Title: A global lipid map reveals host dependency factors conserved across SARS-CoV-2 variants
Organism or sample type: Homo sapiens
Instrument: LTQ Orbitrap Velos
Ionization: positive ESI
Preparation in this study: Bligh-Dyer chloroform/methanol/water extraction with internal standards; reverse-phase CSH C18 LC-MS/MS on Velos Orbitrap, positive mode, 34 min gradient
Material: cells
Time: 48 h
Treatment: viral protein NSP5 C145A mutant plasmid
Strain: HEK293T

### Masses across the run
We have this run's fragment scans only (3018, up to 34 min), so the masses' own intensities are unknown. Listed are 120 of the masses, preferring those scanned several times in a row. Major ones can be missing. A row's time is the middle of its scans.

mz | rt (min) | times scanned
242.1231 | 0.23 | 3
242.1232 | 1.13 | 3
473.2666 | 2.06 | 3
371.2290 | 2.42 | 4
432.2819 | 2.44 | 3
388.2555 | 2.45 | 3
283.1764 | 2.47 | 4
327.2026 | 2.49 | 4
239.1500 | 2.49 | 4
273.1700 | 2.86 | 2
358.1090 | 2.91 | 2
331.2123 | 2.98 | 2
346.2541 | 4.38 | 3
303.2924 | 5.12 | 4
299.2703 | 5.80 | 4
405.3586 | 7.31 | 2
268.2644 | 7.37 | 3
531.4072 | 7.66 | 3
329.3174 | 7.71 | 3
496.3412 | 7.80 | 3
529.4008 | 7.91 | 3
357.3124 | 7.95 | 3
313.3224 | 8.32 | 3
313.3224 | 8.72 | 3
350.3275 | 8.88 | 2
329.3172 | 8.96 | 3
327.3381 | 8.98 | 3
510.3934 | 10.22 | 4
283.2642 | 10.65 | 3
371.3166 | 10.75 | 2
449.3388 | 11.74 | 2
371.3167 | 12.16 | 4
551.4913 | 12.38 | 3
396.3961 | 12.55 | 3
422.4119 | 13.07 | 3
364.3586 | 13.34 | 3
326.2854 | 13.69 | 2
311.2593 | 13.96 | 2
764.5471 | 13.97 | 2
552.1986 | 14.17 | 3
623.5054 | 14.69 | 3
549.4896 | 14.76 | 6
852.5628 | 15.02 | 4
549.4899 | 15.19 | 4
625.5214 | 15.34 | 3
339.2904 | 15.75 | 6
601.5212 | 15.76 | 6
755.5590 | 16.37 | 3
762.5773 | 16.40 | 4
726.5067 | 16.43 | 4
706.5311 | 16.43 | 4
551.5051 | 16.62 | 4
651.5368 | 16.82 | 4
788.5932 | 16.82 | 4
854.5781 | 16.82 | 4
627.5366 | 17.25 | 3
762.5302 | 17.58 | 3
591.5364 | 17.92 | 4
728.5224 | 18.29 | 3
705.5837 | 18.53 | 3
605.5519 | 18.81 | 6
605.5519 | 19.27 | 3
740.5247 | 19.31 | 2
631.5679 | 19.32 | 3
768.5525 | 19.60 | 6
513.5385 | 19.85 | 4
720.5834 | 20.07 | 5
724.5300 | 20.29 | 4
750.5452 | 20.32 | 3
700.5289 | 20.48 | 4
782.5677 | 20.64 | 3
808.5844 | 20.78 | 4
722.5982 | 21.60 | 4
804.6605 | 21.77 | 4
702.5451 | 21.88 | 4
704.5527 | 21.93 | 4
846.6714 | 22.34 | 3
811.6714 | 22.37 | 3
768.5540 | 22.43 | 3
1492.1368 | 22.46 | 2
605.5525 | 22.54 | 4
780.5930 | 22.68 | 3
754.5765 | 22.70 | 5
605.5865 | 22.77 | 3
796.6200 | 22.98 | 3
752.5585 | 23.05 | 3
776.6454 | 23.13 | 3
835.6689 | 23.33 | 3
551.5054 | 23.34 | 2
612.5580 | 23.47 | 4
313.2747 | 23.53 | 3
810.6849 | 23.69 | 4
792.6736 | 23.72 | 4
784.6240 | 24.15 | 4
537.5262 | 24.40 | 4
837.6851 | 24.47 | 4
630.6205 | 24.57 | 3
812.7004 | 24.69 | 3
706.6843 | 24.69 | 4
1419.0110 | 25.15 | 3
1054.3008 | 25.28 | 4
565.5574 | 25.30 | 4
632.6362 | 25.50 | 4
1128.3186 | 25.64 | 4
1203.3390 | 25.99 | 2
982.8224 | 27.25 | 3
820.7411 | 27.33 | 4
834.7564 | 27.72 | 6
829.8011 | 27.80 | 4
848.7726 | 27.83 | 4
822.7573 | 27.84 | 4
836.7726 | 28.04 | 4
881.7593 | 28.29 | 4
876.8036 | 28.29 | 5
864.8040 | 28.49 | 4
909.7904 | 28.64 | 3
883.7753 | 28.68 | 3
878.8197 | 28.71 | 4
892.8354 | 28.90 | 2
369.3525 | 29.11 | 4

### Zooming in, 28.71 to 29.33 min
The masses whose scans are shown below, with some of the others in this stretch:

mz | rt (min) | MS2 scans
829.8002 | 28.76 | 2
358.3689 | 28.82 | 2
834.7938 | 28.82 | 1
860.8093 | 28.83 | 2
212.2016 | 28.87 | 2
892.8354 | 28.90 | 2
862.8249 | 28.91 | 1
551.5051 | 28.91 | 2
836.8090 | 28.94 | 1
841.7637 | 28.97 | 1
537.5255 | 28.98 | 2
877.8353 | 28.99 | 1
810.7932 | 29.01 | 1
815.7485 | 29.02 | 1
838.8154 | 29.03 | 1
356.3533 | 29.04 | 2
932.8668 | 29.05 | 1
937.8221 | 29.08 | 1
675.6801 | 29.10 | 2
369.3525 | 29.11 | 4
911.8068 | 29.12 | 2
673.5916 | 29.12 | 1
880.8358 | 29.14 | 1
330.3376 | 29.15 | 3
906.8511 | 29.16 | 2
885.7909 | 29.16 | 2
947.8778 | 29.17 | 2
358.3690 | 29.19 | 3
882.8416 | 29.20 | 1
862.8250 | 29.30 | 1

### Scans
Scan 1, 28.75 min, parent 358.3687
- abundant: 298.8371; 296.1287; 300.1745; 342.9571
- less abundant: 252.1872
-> Tentative composition C22H48NO2+.

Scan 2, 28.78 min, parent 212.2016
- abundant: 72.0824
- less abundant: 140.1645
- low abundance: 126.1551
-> Tentative composition C13H26NO+. Some main peaks are unassigned, so the spectrum may be mixed.

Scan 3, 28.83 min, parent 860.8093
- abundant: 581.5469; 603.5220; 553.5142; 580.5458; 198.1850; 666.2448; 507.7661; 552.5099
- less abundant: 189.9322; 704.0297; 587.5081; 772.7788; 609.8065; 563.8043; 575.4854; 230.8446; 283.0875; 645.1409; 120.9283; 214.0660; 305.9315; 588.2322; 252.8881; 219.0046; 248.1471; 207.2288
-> Tentative composition C55H106NO5+. This scan alone may not settle the call.

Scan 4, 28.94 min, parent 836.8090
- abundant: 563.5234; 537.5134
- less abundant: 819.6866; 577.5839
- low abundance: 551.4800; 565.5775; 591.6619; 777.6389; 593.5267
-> Tentative composition C53H106NO5+.

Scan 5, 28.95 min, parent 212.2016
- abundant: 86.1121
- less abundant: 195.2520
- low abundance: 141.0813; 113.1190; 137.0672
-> Tentative composition C13H26NO+. Some main peaks are unassigned, so the spectrum may be mixed.

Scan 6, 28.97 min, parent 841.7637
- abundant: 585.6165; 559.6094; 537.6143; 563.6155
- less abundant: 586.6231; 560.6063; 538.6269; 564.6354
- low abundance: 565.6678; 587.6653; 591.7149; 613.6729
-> Composition C53H102NaO5+; not identified further. Another ion of the same compound would help confirm this.

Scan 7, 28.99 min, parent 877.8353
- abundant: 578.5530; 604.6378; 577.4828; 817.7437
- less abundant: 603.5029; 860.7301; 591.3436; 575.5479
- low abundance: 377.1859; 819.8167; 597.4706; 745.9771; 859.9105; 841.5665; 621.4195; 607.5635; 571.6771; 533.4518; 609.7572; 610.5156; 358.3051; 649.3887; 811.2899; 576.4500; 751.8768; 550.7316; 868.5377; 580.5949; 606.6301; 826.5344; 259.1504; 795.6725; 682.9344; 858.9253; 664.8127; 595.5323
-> Tentative composition C55H109N2O5+.

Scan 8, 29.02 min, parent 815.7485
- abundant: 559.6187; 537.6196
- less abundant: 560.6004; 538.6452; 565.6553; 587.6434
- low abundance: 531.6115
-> Tentative composition C51H100NaO5+. Another ion of the same compound would help confirm this.

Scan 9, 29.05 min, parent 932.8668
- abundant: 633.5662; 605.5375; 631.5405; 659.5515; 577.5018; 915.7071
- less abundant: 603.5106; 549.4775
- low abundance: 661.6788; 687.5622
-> Tentative composition C59H114NO6+.

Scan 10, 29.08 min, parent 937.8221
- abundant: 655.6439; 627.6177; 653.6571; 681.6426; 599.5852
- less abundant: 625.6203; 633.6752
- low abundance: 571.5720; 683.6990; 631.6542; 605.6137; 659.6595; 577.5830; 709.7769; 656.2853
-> Tentative composition C61H109O6+. This scan alone may not settle the call.

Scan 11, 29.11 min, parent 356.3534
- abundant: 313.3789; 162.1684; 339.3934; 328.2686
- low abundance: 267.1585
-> Composition C22H46NO2+; not identified further. Some main peaks are unassigned, so the spectrum may be mixed.

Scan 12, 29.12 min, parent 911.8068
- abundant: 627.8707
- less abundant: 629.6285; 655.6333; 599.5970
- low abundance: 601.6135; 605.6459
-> Composition C57H108NaO6+; not identified further. This scan alone may not settle the call. Some main peaks are unassigned, so the spectrum may be mixed.

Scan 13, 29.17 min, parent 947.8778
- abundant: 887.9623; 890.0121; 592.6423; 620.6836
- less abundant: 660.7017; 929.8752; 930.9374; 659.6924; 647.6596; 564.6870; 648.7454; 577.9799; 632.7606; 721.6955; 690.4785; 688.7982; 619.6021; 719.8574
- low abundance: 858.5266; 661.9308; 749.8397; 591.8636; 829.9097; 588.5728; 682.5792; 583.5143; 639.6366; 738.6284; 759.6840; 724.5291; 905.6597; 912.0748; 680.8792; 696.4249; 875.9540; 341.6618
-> Tentative composition C59H115N2O6+. Another ion of the same compound would help confirm this.

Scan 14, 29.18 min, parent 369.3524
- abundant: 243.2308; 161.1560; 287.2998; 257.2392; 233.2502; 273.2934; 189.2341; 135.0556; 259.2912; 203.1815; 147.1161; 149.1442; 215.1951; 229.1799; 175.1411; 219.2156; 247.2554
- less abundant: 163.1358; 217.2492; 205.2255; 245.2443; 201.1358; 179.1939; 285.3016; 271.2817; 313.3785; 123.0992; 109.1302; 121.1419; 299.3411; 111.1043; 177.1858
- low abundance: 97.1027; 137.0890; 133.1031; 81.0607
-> Composition C27H45+; not identified further. This scan alone may not settle the call. Some main peaks are unassigned, so the spectrum may be mixed.

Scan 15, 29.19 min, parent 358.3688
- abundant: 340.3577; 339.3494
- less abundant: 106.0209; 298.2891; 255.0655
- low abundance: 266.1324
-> Composition C22H48NO2+; not identified further.

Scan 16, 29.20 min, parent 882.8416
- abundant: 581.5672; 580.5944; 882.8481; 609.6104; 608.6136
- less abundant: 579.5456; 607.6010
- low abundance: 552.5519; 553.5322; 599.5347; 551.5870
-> Tentative composition C55H110NO6+. What was isolated is the M+2 isotope of that ion.

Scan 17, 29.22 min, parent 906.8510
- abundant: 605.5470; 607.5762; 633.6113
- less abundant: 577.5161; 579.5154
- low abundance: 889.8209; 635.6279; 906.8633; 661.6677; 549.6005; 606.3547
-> Composition C57H112NO6+; not identified further. This scan alone may not settle the call.

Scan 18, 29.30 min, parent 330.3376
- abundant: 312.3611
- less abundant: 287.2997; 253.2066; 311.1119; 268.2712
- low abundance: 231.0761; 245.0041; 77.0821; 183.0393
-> Tentative composition C20H44NO2+. Some main peaks are unassigned, so the spectrum may be mixed.

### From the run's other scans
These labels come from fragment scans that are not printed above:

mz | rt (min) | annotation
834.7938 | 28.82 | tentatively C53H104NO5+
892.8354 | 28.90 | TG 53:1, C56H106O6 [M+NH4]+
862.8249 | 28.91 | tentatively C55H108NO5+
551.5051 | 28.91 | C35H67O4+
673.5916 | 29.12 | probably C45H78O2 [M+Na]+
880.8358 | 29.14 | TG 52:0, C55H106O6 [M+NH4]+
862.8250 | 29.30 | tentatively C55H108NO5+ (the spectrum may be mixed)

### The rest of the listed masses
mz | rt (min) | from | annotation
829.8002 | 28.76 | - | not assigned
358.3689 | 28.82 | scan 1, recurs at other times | tentatively C22H48NO2+ (perhaps background, or a peak's tail)
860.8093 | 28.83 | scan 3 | tentatively C55H106NO5+
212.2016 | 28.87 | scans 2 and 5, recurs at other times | tentatively C13H26NO+ (the spectrum may be mixed) (perhaps background, or a peak's tail)
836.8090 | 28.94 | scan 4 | tentatively C53H106NO5+
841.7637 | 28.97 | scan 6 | probably C53H102NaO5+
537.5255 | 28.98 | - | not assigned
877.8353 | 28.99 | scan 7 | tentatively C55H109N2O5+
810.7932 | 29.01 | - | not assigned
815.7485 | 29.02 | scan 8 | tentatively C51H100NaO5+
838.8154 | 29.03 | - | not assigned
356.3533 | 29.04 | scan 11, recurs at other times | probably C22H46NO2+ (the spectrum may be mixed) (perhaps background, or a peak's tail)
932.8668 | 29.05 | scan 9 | tentatively C59H114NO6+
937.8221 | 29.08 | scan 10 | tentatively C61H109O6+
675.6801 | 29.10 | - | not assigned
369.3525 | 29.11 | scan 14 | probably C27H45+ (the spectrum may be mixed)
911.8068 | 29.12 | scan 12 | probably C57H108NaO6+ (the spectrum may be mixed)
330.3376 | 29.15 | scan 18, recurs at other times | tentatively C20H44NO2+ (the spectrum may be mixed) (perhaps background, or a peak's tail)
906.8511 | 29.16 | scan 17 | probably C57H112NO6+
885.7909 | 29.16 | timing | probably [M+Na]+ of the molecule that gives 880.8358 (TG 52:0)
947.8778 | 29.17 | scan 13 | tentatively C59H115N2O6+
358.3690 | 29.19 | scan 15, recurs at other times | probably C22H48NO2+ (perhaps background, or a peak's tail)
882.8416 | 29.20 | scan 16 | perhaps an isotope peak of C55H110NO6+

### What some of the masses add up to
- At 29.14 min, 2 masses probably come from one molecule, TG 52:0 (C55H106O6): 880.8358 [M+NH4]+ and 885.7909 [M+Na]+.